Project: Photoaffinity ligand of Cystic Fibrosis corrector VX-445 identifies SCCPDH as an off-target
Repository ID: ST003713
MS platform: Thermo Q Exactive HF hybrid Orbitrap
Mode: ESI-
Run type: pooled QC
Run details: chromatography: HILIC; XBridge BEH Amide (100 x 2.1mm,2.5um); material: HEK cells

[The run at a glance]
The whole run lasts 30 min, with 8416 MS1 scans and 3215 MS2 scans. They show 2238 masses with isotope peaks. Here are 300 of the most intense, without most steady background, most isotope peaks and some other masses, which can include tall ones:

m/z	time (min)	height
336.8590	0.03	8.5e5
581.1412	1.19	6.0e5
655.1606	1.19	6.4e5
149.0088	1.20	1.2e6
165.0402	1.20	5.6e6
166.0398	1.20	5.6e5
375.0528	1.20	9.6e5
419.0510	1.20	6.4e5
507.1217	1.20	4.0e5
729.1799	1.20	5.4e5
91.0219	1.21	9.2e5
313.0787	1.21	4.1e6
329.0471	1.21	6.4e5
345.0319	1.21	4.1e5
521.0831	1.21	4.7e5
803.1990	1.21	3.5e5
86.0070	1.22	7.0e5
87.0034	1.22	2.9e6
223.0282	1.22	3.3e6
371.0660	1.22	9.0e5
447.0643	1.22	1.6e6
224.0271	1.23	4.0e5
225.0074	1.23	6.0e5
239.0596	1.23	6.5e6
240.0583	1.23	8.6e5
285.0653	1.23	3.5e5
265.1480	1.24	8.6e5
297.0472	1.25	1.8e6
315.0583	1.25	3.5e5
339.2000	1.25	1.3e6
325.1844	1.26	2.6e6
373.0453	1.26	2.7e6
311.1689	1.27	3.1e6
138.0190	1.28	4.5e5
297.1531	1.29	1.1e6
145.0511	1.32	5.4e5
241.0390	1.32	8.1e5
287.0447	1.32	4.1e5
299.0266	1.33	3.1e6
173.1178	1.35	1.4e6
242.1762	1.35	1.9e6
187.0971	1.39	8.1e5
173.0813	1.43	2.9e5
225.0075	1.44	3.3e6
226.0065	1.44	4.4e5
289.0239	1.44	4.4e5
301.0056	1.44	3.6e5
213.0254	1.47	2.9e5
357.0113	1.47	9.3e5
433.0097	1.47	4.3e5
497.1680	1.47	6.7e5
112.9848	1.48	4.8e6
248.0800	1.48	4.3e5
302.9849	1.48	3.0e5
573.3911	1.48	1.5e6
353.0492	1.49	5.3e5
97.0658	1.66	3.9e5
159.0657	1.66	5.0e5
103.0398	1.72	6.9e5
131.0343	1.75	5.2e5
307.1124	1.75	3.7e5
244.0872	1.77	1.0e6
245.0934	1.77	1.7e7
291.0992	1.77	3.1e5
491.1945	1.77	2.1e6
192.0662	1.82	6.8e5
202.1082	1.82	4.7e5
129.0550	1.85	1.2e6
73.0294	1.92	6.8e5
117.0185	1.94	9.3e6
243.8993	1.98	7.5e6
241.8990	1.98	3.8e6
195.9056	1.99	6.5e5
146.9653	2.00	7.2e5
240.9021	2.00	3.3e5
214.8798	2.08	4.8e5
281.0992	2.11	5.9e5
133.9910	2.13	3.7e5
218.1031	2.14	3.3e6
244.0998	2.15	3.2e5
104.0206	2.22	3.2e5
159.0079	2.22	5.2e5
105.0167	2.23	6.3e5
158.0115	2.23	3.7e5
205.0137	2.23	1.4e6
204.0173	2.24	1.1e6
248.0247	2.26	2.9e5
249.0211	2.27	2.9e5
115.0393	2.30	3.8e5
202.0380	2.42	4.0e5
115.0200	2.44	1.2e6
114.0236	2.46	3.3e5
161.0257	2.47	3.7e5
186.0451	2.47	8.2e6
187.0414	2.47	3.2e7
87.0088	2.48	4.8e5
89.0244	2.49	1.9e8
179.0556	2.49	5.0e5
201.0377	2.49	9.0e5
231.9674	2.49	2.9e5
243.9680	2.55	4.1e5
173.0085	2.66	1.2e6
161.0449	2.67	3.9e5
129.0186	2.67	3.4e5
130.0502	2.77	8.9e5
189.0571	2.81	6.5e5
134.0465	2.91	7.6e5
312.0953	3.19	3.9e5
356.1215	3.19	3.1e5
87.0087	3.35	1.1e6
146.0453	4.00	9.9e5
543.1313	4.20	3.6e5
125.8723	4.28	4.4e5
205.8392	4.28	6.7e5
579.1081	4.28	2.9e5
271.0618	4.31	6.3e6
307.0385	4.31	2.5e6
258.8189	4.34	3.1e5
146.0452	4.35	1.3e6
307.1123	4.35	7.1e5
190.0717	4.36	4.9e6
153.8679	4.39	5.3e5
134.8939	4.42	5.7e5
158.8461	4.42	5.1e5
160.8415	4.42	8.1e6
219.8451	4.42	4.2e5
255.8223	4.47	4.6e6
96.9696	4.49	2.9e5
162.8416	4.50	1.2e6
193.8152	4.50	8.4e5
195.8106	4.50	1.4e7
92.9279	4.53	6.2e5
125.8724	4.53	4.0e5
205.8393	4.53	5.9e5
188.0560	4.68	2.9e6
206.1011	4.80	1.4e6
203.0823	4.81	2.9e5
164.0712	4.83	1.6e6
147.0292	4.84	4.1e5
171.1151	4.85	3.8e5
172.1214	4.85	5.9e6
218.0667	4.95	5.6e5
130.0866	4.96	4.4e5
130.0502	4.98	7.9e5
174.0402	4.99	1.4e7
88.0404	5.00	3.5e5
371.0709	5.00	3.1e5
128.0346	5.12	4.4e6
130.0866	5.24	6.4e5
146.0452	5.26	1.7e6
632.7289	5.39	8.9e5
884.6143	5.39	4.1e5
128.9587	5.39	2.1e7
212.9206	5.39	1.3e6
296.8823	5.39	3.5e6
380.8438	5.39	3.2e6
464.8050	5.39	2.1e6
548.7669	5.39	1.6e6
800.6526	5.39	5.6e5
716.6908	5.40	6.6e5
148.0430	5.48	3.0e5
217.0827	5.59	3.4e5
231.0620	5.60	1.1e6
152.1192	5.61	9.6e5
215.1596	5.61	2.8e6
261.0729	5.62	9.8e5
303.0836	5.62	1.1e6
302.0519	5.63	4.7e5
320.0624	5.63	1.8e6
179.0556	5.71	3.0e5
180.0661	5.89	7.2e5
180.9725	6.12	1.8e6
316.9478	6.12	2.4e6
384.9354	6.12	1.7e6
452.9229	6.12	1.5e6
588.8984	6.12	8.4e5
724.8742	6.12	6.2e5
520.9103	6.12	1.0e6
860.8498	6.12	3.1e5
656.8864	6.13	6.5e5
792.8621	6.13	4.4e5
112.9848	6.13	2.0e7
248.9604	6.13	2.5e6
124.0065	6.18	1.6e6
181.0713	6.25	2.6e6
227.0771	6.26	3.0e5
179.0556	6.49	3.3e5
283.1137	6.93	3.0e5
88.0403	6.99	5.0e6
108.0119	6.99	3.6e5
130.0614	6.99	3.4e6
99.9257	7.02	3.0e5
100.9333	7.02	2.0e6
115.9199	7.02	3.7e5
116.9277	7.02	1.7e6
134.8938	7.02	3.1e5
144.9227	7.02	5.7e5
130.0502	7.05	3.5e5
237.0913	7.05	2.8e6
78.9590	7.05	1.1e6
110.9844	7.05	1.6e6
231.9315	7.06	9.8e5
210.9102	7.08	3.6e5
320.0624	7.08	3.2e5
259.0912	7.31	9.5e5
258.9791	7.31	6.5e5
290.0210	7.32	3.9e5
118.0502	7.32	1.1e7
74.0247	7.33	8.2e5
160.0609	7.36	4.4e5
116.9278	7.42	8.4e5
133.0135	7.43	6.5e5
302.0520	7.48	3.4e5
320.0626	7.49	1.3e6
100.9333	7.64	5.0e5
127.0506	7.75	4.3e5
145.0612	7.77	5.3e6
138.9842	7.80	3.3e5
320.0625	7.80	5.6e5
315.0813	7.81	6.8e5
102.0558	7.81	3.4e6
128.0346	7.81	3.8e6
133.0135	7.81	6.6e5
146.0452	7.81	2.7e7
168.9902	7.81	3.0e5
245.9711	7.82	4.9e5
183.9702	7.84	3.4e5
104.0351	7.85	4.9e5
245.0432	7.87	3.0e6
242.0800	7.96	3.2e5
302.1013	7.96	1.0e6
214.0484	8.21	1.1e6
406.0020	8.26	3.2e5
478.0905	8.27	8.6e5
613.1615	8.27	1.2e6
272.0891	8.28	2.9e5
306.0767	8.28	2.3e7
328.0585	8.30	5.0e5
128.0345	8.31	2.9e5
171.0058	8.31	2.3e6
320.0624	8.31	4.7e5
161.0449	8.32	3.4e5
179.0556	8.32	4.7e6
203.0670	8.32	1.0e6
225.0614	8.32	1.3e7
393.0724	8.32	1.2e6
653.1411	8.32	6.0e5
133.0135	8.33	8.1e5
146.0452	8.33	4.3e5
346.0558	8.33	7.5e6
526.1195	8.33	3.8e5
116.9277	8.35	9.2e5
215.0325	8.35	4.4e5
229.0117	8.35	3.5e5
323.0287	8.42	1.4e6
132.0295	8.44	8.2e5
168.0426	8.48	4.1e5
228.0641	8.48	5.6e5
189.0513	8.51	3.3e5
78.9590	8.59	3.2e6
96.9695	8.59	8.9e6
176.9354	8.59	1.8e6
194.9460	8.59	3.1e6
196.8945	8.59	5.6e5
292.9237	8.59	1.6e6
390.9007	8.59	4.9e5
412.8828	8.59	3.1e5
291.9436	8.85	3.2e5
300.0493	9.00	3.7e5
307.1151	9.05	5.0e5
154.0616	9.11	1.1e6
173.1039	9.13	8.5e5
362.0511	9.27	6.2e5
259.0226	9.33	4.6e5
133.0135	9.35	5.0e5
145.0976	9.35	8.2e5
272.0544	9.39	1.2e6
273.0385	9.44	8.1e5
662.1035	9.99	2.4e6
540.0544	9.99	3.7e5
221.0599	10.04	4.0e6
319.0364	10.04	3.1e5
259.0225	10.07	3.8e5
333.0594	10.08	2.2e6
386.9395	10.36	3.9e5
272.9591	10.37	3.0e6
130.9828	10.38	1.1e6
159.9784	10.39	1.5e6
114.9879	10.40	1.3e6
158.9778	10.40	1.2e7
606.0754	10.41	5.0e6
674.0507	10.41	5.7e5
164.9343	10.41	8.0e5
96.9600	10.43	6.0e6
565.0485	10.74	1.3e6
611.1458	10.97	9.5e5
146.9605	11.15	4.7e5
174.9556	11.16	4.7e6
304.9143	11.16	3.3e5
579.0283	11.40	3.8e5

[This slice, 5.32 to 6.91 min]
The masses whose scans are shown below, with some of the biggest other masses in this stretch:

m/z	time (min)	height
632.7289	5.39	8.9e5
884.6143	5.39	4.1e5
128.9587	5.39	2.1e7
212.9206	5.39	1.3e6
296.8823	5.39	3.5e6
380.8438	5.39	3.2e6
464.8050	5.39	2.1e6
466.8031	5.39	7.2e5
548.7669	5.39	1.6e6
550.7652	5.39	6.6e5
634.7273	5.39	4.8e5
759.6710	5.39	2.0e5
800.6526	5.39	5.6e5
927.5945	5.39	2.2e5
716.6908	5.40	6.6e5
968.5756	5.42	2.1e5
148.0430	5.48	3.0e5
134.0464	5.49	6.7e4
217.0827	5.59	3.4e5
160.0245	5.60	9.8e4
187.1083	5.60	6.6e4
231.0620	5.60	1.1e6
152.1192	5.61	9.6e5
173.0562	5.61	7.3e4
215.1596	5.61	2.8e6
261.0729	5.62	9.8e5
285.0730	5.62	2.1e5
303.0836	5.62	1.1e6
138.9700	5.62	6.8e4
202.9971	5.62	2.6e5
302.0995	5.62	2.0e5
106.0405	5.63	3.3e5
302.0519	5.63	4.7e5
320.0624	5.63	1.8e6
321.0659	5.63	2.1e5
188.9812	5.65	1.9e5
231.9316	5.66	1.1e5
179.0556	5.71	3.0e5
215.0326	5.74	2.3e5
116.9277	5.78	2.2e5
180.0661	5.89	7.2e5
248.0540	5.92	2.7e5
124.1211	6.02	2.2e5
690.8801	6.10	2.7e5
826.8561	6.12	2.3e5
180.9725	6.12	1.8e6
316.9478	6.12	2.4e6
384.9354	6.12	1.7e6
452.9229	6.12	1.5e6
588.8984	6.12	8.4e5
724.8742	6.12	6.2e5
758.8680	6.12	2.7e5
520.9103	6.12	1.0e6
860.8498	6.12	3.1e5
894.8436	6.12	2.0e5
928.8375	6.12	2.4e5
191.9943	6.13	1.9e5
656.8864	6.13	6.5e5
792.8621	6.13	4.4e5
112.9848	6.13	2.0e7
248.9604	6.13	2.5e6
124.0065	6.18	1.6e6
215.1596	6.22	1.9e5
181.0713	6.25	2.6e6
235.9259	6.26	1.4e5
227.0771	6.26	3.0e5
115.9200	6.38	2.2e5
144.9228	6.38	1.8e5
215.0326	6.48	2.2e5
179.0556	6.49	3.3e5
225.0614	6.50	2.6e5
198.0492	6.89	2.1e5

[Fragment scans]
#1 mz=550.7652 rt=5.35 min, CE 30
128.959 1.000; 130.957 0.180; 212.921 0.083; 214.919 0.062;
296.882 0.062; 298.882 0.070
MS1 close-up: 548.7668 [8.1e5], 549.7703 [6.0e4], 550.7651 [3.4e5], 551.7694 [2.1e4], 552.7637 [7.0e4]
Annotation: Likely inorganic or metal-containing ion. (p = 0.80)

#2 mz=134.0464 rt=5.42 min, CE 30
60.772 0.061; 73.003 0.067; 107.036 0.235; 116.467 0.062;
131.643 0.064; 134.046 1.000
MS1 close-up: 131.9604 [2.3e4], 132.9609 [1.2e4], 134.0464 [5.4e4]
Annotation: The ion is C5H4N5-. This scan alone may not settle the call.

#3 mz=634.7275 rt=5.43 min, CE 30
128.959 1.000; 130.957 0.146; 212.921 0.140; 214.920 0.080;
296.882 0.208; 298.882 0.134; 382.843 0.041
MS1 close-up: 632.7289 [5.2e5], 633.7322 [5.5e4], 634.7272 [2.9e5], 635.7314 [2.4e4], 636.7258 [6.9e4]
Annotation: Likely inorganic or metal-containing ion. (p = 0.80)

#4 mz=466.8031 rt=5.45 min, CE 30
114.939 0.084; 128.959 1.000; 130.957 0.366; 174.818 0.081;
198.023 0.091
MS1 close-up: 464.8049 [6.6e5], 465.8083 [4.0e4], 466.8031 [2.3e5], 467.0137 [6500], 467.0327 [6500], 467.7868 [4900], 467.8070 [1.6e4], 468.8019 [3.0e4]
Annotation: Likely inorganic or metal-containing ion. (p = 0.65)

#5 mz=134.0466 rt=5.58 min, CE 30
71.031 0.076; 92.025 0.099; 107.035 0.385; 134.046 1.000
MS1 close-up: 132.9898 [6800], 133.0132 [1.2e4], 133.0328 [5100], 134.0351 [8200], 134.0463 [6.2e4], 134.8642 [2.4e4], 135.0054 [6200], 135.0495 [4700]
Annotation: The ion is C5H4N5-. (p = 1.00).
Peak assignments: m/z 134.046 precursor; m/z 107.035 C4H3N4- (HCN lost); m/z 92.025 C4H2N3- (CH2N2 lost)

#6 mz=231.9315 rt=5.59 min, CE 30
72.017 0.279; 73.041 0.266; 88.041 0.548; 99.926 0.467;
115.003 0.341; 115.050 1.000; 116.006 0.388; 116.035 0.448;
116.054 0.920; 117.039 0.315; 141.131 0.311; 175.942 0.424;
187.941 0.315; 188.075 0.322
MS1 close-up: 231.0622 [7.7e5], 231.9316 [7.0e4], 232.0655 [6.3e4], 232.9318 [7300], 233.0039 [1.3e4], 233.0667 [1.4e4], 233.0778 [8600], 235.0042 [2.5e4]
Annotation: Likely inorganic or metal-containing ion. This scan alone may not settle the call. (p = 0.78)

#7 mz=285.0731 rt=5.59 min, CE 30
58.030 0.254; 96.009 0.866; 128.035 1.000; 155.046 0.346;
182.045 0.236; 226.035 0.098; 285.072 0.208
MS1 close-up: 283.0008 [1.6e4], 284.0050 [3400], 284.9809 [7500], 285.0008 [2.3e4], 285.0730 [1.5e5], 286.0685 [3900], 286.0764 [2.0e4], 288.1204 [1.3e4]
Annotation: The ion is C11H13N2O7-. (p = 1.00).
Peak assignments: m/z 285.072 precursor; m/z 226.035 C9H8NO6- (C2H5NO lost); m/z 182.045 C8H8NO4-; m/z 155.046 C6H7N2O3-; m/z 128.035 C5H6NO3-; m/z 96.009 C4H2NO2-; m/z 58.030 C2H4NO-

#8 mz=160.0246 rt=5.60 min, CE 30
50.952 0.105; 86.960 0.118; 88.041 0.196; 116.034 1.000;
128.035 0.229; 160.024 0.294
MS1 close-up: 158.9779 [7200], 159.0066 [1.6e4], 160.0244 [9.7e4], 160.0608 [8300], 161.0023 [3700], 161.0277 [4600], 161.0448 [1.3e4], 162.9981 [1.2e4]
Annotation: Likely formula C5H7NO5 ([M-H]-, ion C5H6NO5-). (p = 0.96).
Peak assignments: m/z 160.024 precursor; m/z 116.034 C4H6NO3- (CO2 lost); m/z 88.041 C3H6NO2- (C2O3 lost)
Possible structures for C5H7NO5 [M-H]- (probability): 2-(oxaloamino)propanoic acid, CC(NC(=O)C(=O)O)C(=O)O, p=0.12; N-Formyl-aspartic acid, O=CNC(CC(=O)O)C(=O)O, p=0.09; other, p=0.79

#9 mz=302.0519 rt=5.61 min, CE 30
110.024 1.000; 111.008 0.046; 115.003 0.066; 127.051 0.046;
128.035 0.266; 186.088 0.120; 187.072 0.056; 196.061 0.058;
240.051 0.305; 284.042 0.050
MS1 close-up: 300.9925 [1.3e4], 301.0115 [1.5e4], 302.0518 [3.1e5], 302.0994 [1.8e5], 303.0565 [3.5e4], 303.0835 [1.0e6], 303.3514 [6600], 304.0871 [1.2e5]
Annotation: Likely formula C11H13NO9 ([M-H]-, ion C11H12NO9-). (p = 0.96). Class: Carboxylic acids and derivatives.
Peak assignments: m/z 284.042 C11H10NO8- (H2O lost); m/z 240.051 C10H10NO6- (CH2O3 lost); m/z 196.061 C9H10NO4-; m/z 128.035 C5H6NO3-; m/z 115.003 C4H3O4-; m/z 111.008 C5H3O3-; m/z 110.024 C5H4NO2-
Possible structures for C11H13NO9 [M-H]- (probability): O=C(O)CCC(C(=O)O)N1C(=O)CC(O)(CC(=O)O)C1=O, p=0.12; O=C(O)C=C(CC(=O)NC(CCC(=O)O)C(=O)O)C(=O)O (in silico), p=0.11; other, p=0.77

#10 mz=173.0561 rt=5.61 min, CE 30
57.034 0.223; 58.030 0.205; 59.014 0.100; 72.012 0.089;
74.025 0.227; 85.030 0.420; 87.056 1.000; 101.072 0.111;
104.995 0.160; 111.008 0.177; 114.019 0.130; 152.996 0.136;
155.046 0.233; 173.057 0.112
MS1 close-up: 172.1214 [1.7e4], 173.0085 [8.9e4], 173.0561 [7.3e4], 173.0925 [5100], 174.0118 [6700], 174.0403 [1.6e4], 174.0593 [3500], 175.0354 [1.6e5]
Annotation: Best ion formula, uncertain: C6H9N2O4-. (p = 0.61) The spectrum may be mixed.
Peak assignments: m/z 173.057 precursor; m/z 155.046 C6H7N2O3- (H2O lost); m/z 114.019 C4H4NO3- (C2H5NO lost); m/z 111.008 C5H3O3- (CH6N2O lost); m/z 101.072 C4H9N2O- (C2O3 lost); m/z 87.056 C3H7N2O- (C3H2O3 lost); m/z 85.030 C4H5O2- (C2H4N2O2 lost); m/z 74.025 C2H4NO2- (C4H5NO2 lost); m/z 59.014 C2H3O2-; m/z 58.030 C2H4NO-; m/z 57.034 C3H5O-

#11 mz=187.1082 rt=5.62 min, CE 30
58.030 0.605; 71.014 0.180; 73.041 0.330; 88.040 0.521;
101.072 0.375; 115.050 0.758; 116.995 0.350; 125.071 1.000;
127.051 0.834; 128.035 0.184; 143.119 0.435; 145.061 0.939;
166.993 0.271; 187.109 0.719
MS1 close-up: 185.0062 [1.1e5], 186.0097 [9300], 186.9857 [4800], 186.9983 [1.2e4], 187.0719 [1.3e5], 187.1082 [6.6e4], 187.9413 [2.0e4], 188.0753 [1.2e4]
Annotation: Likely formula C8H16N2O3 ([M-H]-, ion C8H15N2O3-). (p = 0.99).
Peak assignments: m/z 187.109 precursor; m/z 145.061 C5H9N2O3- (C3H6 lost); m/z 143.119 C7H15N2O- (CO2 lost); m/z 128.035 C5H6NO3- (C3H9N lost); m/z 127.051 C5H7N2O2- (C3H8O lost); m/z 125.071 C6H9N2O- (C2H6O2 lost); m/z 115.050 C4H7N2O2- (C4H8O lost); m/z 101.072 C4H9N2O- (C4H6O2 lost); m/z 88.040 C3H6NO2- (C5H9NO lost); m/z 73.041 C2H5N2O-; m/z 71.014 C3H3O2-; m/z 58.030 C2H4NO-
Possible structures for C8H16N2O3 [M-H]- (probability): Gly-Leu, CC(C)CC(NC(=O)CN)C(=O)O, p=0.30; Gly-Ile, CCC(C)C(NC(=O)CN)C(=O)O, p=0.05; Val-L-Ala, CC(NC(=O)C(N)C(C)C)C(=O)O, p=0.04; other, p=0.61

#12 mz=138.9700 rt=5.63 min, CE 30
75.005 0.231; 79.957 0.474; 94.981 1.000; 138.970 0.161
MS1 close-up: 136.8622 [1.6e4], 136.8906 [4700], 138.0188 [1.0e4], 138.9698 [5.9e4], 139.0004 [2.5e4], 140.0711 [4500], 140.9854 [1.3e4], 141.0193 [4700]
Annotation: Likely formula C2H4O5S ([M-H]-, ion C2H3O5S-). (p = 0.92).
Peak assignments: m/z 138.970 precursor; m/z 94.981 CH3O3S- (CO2 lost)
Possible structures for C2H4O5S [M-H]- (probability): Sulfoacetic acid, O=C(O)CS(=O)(=O)O, p=0.46; carboxy methanesulfonate, CS(=O)(=O)OC(=O)O, p=0.08; other, p=0.46

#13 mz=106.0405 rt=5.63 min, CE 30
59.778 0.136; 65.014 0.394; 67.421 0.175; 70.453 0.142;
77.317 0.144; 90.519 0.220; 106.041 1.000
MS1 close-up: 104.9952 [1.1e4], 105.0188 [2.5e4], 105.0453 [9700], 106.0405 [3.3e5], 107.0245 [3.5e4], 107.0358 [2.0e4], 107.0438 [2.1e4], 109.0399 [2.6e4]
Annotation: The ion is C5H4N3-. This scan alone may not settle the call.

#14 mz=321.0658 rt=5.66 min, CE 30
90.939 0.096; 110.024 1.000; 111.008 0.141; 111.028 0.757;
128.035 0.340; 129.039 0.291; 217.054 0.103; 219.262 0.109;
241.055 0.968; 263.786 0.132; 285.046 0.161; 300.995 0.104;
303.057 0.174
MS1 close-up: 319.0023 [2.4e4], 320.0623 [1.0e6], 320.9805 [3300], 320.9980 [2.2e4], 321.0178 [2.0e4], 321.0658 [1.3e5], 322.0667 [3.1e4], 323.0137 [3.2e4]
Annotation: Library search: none. Ranked ion formulas (unconfirmed): C13H13N4O4S-, score 0.70. The first would be C13H14N4O4S as [M-H]-. Assuming C13H13N4O4S-: peaks explained: 303.057 C13H11N4O3S-, 285.046 C13H9N4O2S-, 129.039 C6H9OS-, 128.035 C5H6NO3-, 111.028 C6H7S-, 111.008 C5H3O3-, 110.024 C5H4NO2-. Losses from the precursor: H2O to 303.057, 2 H2O to 285.046.

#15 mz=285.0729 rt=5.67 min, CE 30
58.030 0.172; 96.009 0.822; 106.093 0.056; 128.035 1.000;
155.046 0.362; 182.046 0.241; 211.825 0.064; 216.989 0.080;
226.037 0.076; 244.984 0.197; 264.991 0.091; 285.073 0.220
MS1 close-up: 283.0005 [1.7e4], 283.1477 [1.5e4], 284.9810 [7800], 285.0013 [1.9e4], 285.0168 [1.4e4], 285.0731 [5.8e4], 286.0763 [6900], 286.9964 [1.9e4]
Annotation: The ion is C11H13N2O7-. (p = 1.00).
Peak assignments: m/z 285.073 precursor; m/z 226.037 C9H8NO6- (C2H5NO lost); m/z 182.046 C8H8NO4-; m/z 155.046 C6H7N2O3-; m/z 128.035 C5H6NO3-; m/z 96.009 C4H2NO2-; m/z 58.030 C2H4NO-

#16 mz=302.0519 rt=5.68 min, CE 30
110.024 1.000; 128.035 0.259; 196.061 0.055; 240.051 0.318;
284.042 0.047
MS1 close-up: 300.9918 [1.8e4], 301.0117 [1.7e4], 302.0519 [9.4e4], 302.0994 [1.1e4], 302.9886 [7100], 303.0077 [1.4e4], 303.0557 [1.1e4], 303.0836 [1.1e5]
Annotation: Likely formula C11H13NO9 ([M-H]-, ion C11H12NO9-). (p = 0.98).
Peak assignments: m/z 284.042 C11H10NO8- (H2O lost); m/z 240.051 C10H10NO6- (CH2O3 lost); m/z 196.061 C9H10NO4-; m/z 128.035 C5H6NO3-; m/z 110.024 C5H4NO2-
Possible structures for C11H13NO9 [M-H]- (probability): O=C(O)CCC(C(=O)O)N1C(=O)CC(O)(CC(=O)O)C1=O, p=0.12; O=C(O)C=C(CC(=O)NC(CCC(=O)O)C(=O)O)C(=O)O (in silico), p=0.11; other, p=0.77

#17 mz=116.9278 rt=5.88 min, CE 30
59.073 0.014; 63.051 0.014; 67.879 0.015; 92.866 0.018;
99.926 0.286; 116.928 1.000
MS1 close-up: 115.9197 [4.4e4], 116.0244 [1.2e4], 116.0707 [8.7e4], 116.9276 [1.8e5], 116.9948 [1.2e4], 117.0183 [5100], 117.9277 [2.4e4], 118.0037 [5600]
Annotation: Likely inorganic or metal-containing ion. (p = 0.65)

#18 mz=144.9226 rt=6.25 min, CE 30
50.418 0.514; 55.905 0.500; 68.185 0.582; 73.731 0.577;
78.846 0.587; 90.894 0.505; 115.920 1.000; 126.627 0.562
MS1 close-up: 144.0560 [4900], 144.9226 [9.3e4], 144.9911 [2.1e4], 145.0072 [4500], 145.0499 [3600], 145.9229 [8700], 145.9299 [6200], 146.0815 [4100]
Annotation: Likely inorganic or metal-containing ion. This scan alone may not settle the call. (p = 0.75)

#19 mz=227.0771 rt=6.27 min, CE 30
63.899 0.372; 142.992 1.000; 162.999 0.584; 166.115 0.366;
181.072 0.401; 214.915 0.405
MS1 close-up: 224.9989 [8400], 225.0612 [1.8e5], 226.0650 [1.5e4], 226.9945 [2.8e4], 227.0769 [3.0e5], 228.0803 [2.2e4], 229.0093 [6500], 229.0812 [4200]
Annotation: The ion is C7H15O8-. This scan alone may not settle the call. Much of the strong signal is not assigned to this ion.

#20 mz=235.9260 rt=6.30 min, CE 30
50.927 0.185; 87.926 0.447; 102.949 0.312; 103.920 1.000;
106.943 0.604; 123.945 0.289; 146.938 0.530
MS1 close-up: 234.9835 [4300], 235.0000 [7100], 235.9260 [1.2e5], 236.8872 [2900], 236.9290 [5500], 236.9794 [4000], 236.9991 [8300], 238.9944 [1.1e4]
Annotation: Likely inorganic or metal-containing ion. (p = 0.80)

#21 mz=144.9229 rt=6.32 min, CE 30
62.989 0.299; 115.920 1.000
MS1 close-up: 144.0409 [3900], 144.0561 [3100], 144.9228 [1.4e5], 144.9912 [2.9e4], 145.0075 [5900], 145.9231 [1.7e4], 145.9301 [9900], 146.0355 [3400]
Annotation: Likely inorganic or metal-containing ion. This scan alone may not settle the call. (p = 0.76)

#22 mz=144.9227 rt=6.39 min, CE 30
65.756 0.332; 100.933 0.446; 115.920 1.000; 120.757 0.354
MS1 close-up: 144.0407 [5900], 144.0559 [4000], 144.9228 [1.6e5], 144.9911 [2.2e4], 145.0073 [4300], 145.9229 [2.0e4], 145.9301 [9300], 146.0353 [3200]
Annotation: Likely inorganic or metal-containing ion. This scan alone may not settle the call. (p = 0.77)

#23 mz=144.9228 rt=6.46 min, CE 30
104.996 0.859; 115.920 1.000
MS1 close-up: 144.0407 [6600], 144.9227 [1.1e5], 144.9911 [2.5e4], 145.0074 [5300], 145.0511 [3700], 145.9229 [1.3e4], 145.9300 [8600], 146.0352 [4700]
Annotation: Likely inorganic or metal-containing ion. This scan alone may not settle the call. (p = 0.78)

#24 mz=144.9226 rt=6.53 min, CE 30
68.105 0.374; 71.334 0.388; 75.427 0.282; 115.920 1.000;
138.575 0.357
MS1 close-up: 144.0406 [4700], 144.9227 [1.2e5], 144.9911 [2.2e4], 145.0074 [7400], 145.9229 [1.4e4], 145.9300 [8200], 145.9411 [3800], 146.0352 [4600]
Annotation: Likely inorganic or metal-containing ion. This scan alone may not settle the call. (p = 0.78)

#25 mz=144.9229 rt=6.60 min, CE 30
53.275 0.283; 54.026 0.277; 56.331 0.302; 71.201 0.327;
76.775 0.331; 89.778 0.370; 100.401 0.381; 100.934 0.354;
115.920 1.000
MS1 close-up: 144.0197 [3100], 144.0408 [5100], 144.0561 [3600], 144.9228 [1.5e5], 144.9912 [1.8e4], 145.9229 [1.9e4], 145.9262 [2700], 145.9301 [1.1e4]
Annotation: Likely inorganic or metal-containing ion. This scan alone may not settle the call. (p = 0.78)

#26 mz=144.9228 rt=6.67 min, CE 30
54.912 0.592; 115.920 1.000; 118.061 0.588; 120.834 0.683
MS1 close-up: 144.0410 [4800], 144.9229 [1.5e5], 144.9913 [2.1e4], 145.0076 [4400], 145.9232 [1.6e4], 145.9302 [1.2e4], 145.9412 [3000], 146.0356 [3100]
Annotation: Likely inorganic or metal-containing ion. (p = 0.65)

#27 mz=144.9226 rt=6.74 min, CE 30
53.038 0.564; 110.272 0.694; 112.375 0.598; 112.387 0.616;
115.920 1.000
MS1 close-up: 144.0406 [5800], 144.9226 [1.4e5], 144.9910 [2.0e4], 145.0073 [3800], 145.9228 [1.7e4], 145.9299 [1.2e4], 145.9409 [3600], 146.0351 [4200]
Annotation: Likely inorganic or metal-containing ion. This scan alone may not settle the call. (p = 0.78)

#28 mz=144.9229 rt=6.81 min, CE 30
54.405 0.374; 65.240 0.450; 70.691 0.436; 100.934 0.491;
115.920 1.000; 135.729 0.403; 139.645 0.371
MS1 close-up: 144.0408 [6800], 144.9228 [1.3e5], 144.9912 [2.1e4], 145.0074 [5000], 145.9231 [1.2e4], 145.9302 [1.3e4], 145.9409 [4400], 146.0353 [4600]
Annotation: Likely inorganic or metal-containing ion. This scan alone may not settle the call. (p = 0.77)

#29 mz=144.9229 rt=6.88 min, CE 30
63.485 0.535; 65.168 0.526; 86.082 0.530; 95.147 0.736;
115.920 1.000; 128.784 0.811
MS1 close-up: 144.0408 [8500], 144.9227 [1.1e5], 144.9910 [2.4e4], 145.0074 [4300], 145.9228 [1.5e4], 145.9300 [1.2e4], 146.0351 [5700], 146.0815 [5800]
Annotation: Likely inorganic or metal-containing ion. This scan alone may not settle the call. (p = 0.77)

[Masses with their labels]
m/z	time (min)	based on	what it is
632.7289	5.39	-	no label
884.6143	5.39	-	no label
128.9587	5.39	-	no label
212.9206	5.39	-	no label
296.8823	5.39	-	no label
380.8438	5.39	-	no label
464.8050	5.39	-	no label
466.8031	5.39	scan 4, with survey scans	probably an isotope peak of 464.8050
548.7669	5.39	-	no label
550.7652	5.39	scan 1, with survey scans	probably an isotope peak of 548.7669
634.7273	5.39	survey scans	probably an isotope peak of 632.7289
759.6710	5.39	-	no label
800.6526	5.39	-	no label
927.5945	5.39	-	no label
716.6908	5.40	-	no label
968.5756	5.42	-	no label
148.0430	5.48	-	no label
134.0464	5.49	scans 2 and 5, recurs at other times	probably C5H4N5- (perhaps background, or a peak's tail)
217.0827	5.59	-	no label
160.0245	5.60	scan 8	probably C5H7NO5 [M-H]-
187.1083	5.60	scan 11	probably C8H16N2O3 [M-H]-
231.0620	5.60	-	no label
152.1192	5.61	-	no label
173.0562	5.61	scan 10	tentatively C6H9N2O4- (the spectrum may be mixed)
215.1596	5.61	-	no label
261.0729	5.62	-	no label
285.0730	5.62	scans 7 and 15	C11H13N2O7-
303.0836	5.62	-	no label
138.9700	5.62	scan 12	probably C2H4O5S [M-H]-
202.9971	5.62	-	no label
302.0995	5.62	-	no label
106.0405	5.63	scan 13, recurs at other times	probably C5H4N3- (perhaps background, or a peak's tail)
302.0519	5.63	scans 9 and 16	probably C11H13NO9 [M-H]-
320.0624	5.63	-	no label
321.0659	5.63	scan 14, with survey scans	probably an isotope peak of 320.0624
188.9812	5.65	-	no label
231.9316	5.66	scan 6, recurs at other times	probably an inorganic or metal-containing ion (perhaps background, or a peak's tail)
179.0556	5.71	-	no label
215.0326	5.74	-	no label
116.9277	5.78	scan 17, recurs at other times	probably an inorganic or metal-containing ion (perhaps background, or a peak's tail)
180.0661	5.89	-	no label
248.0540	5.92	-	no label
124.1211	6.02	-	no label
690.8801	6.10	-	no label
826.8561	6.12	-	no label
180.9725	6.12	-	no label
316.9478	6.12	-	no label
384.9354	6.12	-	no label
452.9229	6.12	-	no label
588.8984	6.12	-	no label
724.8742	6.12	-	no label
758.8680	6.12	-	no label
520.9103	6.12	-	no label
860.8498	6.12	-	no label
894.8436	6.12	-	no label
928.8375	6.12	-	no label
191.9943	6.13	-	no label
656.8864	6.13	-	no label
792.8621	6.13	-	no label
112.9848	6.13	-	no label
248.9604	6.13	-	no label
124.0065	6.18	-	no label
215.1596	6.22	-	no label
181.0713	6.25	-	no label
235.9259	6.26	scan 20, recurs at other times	probably an inorganic or metal-containing ion (perhaps background, or a peak's tail)
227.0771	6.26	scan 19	probably C7H15O8- (the spectrum may be mixed)
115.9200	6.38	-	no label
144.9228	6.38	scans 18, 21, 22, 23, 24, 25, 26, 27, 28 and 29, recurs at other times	probably an inorganic or metal-containing ion (perhaps background, or a peak's tail)
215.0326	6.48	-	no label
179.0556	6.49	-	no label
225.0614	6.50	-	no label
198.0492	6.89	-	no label